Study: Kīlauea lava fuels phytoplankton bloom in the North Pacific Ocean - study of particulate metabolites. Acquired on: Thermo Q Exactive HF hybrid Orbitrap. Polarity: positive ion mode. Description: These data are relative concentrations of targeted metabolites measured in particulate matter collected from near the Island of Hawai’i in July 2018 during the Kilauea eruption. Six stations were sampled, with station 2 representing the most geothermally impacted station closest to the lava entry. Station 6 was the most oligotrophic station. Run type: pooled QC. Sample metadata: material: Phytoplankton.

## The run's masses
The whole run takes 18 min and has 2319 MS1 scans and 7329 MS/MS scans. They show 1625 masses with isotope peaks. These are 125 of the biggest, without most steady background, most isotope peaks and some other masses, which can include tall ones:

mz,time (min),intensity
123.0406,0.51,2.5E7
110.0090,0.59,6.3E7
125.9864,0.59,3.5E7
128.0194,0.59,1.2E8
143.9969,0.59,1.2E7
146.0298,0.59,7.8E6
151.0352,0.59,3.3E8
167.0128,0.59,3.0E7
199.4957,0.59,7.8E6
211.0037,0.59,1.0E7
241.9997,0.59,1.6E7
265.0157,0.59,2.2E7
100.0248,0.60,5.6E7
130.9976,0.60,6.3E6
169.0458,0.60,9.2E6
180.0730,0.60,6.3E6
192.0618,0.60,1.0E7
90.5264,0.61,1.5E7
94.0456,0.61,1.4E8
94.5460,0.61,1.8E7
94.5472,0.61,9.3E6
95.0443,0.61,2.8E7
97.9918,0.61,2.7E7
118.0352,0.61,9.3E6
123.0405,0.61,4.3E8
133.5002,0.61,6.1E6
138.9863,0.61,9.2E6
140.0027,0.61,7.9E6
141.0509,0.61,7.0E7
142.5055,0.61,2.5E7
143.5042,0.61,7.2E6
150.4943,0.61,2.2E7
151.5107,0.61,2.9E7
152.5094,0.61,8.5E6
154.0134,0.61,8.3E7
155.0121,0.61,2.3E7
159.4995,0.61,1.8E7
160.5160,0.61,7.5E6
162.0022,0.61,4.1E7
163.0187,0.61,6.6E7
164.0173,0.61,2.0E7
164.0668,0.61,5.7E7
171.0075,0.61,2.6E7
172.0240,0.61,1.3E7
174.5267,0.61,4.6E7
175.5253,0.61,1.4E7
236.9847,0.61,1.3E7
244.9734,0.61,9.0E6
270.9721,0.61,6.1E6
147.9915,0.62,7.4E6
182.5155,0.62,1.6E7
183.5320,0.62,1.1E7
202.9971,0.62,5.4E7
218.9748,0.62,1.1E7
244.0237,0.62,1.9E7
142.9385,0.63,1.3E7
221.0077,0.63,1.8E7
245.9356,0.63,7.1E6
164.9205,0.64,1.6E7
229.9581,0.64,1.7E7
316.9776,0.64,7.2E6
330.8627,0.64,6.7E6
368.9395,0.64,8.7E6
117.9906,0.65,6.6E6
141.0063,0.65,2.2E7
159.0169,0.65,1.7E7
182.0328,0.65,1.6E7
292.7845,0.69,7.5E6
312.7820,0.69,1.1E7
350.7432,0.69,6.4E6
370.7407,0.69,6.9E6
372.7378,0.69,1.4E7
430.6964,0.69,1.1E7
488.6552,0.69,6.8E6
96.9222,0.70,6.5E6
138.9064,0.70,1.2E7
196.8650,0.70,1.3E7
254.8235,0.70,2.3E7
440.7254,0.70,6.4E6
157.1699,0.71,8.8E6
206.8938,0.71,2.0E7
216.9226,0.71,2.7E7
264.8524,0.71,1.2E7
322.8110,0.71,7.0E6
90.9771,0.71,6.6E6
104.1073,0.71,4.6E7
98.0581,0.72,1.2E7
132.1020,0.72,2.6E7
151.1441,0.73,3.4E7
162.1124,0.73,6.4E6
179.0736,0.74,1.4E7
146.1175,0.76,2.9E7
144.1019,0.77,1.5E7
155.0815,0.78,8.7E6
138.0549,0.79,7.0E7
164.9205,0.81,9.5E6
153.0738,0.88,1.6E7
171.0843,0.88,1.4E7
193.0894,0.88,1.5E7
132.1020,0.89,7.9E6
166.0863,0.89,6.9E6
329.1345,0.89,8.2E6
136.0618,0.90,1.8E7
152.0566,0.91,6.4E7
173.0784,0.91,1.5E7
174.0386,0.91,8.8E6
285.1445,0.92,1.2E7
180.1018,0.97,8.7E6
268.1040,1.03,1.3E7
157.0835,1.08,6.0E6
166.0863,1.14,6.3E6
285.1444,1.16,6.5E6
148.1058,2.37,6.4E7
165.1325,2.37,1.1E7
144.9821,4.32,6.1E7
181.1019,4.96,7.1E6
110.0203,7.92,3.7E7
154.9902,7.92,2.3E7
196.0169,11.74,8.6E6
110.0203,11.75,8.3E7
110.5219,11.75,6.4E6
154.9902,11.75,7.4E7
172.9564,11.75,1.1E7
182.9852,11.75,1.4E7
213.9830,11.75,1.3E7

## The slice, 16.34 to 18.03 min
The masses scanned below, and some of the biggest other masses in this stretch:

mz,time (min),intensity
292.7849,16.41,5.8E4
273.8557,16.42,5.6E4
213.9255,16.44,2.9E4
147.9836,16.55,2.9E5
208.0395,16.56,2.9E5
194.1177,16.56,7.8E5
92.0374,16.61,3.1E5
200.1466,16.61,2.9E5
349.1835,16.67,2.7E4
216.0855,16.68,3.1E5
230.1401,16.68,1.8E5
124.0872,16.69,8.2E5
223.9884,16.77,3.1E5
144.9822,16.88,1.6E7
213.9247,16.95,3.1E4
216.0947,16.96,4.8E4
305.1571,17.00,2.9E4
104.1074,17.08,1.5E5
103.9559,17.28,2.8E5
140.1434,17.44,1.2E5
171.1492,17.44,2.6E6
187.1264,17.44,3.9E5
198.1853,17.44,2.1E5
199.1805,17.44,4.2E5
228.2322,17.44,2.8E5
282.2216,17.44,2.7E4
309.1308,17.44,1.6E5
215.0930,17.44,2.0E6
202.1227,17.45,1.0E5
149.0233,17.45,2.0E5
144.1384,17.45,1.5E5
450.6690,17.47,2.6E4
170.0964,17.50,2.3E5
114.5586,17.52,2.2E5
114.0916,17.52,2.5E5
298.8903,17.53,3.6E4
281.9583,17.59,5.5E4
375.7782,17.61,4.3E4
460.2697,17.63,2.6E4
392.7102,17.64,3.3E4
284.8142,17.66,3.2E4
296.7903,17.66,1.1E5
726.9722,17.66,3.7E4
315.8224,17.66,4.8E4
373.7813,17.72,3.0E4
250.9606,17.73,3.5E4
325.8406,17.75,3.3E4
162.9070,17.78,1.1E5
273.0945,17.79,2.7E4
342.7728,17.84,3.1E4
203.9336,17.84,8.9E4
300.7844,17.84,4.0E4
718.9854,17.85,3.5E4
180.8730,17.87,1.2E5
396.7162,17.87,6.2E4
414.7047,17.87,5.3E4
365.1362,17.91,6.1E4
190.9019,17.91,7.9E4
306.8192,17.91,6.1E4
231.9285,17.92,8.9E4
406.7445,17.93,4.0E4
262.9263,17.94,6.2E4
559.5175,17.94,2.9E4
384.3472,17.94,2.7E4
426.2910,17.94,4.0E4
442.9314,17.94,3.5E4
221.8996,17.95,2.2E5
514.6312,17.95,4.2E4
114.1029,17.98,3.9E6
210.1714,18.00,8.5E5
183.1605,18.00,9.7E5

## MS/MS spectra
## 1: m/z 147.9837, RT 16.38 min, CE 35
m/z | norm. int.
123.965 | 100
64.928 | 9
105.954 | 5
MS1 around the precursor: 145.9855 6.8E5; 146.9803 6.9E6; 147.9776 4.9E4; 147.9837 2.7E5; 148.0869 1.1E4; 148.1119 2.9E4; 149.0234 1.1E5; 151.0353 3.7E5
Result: Likely inorganic or metal-containing ion.

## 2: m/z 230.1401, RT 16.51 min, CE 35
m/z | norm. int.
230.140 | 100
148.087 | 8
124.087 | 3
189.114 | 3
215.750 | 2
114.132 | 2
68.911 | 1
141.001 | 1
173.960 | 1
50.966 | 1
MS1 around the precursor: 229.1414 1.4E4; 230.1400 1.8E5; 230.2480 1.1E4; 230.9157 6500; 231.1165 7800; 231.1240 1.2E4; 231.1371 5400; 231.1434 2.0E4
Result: The ion is C12H16N5+. A better scan would help confirm this.
Fragment ions: 124.087 C6H10N3+; 148.087 C8H10N3+ (loss of C4H6N2); 189.114 C10H13N4+ (loss of C2H3N); 230.140 C12H16N5+ precursor

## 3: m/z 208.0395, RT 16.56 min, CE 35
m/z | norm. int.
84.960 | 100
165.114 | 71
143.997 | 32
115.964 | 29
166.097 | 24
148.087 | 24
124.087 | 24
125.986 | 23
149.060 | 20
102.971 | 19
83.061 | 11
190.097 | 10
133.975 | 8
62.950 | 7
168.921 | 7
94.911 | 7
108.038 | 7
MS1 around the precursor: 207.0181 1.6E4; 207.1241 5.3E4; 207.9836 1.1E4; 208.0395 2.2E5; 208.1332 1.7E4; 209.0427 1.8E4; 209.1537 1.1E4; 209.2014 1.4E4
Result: No formula scored well. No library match.

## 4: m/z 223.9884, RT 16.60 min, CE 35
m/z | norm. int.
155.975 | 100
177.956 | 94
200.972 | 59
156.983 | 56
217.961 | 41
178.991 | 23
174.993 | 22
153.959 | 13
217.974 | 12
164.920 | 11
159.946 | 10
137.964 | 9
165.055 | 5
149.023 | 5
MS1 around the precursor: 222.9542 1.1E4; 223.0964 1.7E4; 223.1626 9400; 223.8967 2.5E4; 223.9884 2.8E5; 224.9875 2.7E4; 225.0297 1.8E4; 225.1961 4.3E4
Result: Likely inorganic or metal-containing ion.

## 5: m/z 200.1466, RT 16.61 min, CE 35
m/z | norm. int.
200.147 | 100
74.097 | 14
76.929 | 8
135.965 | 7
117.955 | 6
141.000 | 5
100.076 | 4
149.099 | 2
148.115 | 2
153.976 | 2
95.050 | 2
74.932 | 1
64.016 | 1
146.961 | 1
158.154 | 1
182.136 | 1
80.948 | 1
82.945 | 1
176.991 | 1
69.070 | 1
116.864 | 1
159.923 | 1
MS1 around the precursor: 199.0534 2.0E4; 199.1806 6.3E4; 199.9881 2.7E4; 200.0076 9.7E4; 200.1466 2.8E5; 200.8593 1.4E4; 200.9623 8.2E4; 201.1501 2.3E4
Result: No formula scored well. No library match.

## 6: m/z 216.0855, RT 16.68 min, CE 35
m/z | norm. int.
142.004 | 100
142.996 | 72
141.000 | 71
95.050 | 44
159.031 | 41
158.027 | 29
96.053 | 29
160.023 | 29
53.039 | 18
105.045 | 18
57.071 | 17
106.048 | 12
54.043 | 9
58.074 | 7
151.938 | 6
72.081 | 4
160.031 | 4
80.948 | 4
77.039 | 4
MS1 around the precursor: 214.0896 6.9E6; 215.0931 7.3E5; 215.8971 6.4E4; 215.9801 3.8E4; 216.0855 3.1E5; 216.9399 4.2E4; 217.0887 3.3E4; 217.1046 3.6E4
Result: Precursor loses C4H8 to 160.023. No formula scored well. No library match.

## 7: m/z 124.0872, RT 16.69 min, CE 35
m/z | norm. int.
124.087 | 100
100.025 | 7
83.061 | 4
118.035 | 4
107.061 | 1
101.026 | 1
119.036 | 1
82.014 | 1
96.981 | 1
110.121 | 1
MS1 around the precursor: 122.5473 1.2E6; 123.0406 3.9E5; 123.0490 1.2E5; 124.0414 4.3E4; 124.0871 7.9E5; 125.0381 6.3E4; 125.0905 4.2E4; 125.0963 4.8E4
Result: The ion is C6H10N3+.

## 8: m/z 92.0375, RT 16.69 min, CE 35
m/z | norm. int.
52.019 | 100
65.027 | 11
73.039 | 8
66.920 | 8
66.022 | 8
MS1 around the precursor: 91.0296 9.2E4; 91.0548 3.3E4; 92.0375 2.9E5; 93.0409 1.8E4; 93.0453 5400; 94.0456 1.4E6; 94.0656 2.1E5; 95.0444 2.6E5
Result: Precursor loses HCN to 65.027. No formula scored well. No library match.

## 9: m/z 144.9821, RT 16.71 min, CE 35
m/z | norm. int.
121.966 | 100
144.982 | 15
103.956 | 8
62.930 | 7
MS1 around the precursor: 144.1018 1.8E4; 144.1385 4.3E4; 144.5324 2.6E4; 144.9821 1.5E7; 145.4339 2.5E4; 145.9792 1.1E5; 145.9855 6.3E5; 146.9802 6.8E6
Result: Likely inorganic or metal-containing ion.

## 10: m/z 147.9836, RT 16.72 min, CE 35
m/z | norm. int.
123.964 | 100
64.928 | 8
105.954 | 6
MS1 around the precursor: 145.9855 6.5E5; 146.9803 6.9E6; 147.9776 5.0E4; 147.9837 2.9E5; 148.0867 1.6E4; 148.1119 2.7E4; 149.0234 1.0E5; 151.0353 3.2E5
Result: Likely inorganic or metal-containing ion.

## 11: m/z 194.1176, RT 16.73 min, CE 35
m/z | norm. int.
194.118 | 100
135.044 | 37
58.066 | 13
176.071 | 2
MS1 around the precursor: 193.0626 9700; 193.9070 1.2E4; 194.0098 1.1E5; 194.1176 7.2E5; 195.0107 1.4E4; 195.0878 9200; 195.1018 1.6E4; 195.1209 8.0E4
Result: Tentatively (4-carboxyphenyl)methyl-trimethylazanium, C[N+](C)(C)Cc1ccc(C(=O)O)cc1 (C11H16NO2, [M]+).
Chance of each structure for C11H16NO2 [M]+: (4-carboxyphenyl)methyl-trimethylazanium, C[N+](C)(C)Cc1ccc(C(=O)O)cc1: 0.57; (3-carboxyphenyl)methyl-trimethylazanium, C[N+](C)(C)Cc1cccc(C(=O)O)c1: 0.06; not listed: 0.37
Fragment ions: 58.066 C3H8N+; 135.044 C8H7O2+ (loss of C3H9N); 194.118 C11H16NO2+ precursor

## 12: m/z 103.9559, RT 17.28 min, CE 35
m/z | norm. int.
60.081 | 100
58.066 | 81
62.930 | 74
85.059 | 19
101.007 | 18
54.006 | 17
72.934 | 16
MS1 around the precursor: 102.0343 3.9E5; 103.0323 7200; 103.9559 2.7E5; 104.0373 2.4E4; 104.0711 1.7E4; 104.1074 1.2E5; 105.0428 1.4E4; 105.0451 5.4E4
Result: No formula scored well. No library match.

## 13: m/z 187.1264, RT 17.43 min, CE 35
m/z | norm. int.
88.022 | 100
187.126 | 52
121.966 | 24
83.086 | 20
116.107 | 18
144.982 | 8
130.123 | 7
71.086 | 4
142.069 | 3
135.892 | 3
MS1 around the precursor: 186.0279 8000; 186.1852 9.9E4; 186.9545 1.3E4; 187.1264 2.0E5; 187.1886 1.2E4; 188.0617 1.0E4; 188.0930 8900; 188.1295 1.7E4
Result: Tentative formulas, best first: C9H19N2S+, score 0.51. If right, neutral C9H18N2S, [M+H]+. If C9H19N2S+: assigned product ions: 88.022 C3H6NS+, 83.086 C6H11+. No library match.

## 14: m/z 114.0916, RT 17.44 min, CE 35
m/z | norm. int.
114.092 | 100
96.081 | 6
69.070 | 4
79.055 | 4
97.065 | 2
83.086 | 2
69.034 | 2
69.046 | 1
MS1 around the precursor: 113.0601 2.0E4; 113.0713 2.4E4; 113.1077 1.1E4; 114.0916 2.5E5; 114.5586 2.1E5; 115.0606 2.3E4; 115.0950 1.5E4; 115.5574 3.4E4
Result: The ion is C6H12NO+.
Fragment ions: 69.034 C4H5O+ (loss of C2H7N); 69.070 C5H9+ (loss of CH3NO); 79.055 C6H7+ (loss of H2O + NH3); 96.081 C6H10N+ (loss of H2O); 97.065 C6H9O+ (loss of NH3); 114.092 C6H12NO+ precursor

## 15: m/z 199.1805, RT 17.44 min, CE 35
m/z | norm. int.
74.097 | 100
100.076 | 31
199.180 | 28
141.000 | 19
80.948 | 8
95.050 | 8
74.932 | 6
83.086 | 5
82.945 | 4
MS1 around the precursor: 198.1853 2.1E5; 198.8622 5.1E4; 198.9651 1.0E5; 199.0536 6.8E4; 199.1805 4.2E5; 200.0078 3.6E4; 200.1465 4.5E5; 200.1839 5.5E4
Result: Ion C11H23N2O+, likely [M+H]+ of C11H22N2O; structure open.
Chance of each structure for C11H22N2O [M+H]+: 3-cyclohexyl-1,1-diethylurea, CCN(CC)C(=O)NC1CCCCC1: 0.20; not listed: 0.80
Fragment ions: 74.097 C4H12N+; 83.086 C6H11+; 95.050 C6H7O+; 100.076 C5H10NO+ (loss of C6H13N); 199.180 C11H23N2O+ precursor

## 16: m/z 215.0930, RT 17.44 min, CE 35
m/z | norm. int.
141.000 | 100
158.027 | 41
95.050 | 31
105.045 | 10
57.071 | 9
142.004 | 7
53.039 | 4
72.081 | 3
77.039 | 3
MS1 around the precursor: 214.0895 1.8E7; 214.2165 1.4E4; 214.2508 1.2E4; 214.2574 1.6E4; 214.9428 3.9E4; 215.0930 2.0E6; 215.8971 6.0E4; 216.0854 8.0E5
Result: No formula scored well. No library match.

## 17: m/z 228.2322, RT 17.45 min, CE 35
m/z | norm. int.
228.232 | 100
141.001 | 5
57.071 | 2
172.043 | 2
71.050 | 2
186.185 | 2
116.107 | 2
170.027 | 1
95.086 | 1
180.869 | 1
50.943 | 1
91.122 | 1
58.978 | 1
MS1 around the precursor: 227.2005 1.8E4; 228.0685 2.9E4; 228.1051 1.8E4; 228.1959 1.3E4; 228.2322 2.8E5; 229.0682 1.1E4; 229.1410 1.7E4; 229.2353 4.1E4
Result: Ion formula probably C14H30NO+. The call may need more than this one scan.

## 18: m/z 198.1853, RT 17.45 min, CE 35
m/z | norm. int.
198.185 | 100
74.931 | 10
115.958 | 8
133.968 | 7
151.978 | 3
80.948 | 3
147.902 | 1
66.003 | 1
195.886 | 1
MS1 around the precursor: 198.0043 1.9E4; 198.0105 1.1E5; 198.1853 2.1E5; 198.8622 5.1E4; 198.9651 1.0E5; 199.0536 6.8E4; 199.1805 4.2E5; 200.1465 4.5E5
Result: Ion formula probably C12H24NO+. The call may need more than this one scan. The spectrum may be mixed.

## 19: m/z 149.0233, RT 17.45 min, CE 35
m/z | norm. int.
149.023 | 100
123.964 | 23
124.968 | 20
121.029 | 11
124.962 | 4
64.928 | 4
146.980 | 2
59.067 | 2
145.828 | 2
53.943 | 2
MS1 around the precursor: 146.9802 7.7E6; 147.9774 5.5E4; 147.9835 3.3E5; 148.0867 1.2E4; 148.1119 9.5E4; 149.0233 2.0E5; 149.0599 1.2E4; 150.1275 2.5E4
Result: Ion formula probably C8H5O3+.

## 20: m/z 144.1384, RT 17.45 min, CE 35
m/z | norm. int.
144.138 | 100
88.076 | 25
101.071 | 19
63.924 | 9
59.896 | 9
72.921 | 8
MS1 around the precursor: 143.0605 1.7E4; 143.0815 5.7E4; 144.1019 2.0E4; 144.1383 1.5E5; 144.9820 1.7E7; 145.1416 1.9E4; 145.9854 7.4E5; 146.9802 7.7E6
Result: The ion is C8H18NO+.

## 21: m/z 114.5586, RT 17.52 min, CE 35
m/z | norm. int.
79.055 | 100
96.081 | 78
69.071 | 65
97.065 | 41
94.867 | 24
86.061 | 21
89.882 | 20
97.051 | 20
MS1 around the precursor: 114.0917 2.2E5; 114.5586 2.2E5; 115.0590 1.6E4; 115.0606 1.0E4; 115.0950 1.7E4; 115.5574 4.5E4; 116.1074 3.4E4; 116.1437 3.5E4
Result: No formula scored well. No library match. The spectrum may be mixed.

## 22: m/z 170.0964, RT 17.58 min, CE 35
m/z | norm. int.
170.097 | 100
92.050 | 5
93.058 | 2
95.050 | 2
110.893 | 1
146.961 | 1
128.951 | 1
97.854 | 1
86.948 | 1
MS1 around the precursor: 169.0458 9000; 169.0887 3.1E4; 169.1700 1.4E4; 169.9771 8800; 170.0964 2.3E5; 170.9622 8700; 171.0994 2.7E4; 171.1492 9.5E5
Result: The ion is C12H12N+.

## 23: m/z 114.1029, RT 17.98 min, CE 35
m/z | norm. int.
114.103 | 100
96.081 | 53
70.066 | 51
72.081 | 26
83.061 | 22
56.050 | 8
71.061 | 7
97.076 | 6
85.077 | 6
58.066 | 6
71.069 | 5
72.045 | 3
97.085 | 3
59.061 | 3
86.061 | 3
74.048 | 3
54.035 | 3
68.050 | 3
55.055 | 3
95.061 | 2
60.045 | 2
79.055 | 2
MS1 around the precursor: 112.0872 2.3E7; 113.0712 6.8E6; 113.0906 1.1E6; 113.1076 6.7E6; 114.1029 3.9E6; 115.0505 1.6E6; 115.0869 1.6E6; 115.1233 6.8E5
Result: The ion is C5H12N3+.
Fragment ions: 54.035 C3H4N+ (loss of C2H8N2); 55.055 C4H7+ (loss of CH5N3); 56.050 C3H6N+ (loss of C2H6N2); 58.066 C3H8N+ (loss of C2H4N2); 59.061 C2H7N2+ (loss of C3H5N); 68.050 C4H6N+ (loss of CH6N2); 70.066 C4H8N+ (loss of CH4N2); 71.061 C3H7N2+ (loss of C2H5N); 72.081 C4H10N+ (loss of CH2N2); 83.061 C4H7N2+ (loss of CH5N); 85.077 C4H9N2+ (loss of CH3N); 97.076 C5H9N2+ (loss of NH3); 114.103 C5H12N3+ precursor

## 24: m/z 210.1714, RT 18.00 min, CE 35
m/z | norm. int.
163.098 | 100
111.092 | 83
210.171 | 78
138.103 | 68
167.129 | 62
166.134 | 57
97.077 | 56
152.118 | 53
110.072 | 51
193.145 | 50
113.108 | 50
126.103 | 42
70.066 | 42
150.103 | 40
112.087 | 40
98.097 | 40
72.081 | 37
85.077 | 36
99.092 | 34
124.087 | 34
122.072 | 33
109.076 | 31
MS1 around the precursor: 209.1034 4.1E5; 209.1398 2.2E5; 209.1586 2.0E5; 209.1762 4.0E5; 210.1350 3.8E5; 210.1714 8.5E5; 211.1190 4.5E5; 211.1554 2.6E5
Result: Precursor loses NH3 to 193.145. No formula scored well. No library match.

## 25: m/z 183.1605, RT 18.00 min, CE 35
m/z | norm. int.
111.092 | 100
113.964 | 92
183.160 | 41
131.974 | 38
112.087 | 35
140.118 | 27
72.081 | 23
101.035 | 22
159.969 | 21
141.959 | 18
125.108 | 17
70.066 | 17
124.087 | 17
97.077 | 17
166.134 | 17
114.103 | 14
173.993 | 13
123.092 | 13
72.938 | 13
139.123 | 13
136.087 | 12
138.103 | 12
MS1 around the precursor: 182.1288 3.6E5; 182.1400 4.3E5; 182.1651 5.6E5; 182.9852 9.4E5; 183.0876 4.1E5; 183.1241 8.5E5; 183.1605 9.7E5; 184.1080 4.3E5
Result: Ion C9H19N4+, likely [M+H]+ of C9H18N4; structure open. The spectrum may be mixed.
Chance of each structure for C9H18N4 [M+H]+: 2,6,10,13-tetrazatricyclo[7.3.1.05,13]tridecane, C1CC2NCCC3NCCC(N1)N32: 0.08; CN=NC1=CN(CCCN)CCC1: 0.03; not listed: 0.89
Fragment ions: 70.066 C4H8N+; 72.081 C4H10N+; 97.077 C5H9N2+ (loss of C4H10N2); 111.092 C6H11N2+ (loss of C3H8N2); 112.087 C5H10N3+ (loss of C4H9N); 114.103 C5H12N3+ (loss of C4H7N); 123.092 C7H11N2+ (loss of C2H8N2); 124.087 C6H10N3+ (loss of C3H9N); 125.108 C7H13N2+ (loss of C2H6N2); 138.103 C7H12N3+ (loss of C2H7N); 139.123 C8H15N2+ (loss of CH4N2); 140.118 C7H14N3+ (loss of C2H5N); 166.134 C9H16N3+ (loss of NH3); 183.160 C9H19N4+ precursor

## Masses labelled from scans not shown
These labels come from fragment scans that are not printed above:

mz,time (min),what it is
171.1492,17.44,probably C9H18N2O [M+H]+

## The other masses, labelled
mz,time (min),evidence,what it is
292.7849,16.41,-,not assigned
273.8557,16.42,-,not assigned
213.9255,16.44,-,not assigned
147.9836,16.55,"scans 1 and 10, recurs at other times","probably an inorganic or metal-containing ion (perhaps background, or a peak's tail)"
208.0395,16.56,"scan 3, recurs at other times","not assigned (perhaps background, or a peak's tail)"
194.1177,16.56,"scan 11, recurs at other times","tentatively (4-carboxyphenyl)methyl-trimethylazanium, C11H16NO2 [M]+, usually a lab contaminant (perhaps background, or a peak's tail)"
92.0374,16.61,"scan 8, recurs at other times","not assigned (perhaps background, or a peak's tail)"
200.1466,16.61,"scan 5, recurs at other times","not assigned (perhaps background, or a peak's tail)"
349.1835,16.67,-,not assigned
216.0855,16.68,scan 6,not assigned
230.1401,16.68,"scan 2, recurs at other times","probably C12H16N5+ (perhaps background, or a peak's tail)"
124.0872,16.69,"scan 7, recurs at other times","probably C6H10N3+ (perhaps background, or a peak's tail)"
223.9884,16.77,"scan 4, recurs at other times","probably an inorganic or metal-containing ion (perhaps background, or a peak's tail)"
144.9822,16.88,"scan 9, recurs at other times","probably an inorganic or metal-containing ion (perhaps background, or a peak's tail)"
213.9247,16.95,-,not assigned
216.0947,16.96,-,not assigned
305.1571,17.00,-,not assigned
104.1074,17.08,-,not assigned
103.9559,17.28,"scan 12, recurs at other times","not assigned (perhaps background, or a peak's tail)"
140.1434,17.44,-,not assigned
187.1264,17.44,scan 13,not assigned
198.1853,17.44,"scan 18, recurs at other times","tentatively C12H24NO+ (the spectrum may be mixed) (perhaps background, or a peak's tail)"
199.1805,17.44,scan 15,probably C11H22N2O [M+H]+
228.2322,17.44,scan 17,tentatively C14H30NO+
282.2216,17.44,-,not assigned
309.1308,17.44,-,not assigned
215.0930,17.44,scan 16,not assigned
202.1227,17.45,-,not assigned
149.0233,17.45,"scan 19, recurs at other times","tentatively C8H5O3+ (perhaps background, or a peak's tail)"
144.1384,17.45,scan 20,probably C8H18NO+
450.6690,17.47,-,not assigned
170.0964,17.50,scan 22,probably C12H12N+
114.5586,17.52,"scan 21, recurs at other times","not assigned (perhaps background, or a peak's tail)"
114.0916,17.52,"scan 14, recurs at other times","C6H12NO+ (perhaps background, or a peak's tail)"
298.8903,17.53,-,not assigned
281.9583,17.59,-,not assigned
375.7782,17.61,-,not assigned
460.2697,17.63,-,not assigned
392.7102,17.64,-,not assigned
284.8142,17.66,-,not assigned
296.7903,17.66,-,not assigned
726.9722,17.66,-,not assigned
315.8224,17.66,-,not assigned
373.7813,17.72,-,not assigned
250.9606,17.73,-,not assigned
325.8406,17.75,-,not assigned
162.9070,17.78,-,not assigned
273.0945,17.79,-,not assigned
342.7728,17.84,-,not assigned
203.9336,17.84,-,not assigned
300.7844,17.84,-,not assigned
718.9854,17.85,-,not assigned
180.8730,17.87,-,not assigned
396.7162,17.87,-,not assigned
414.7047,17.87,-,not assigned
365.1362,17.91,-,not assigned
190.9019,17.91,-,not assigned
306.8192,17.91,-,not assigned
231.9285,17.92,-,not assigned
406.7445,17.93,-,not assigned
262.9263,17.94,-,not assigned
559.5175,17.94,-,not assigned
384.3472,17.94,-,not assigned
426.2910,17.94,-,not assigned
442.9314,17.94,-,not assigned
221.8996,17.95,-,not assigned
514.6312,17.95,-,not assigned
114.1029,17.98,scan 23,C5H12N3+
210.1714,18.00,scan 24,not assigned
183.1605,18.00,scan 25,probably C9H18N4 [M+H]+ (the spectrum may be mixed)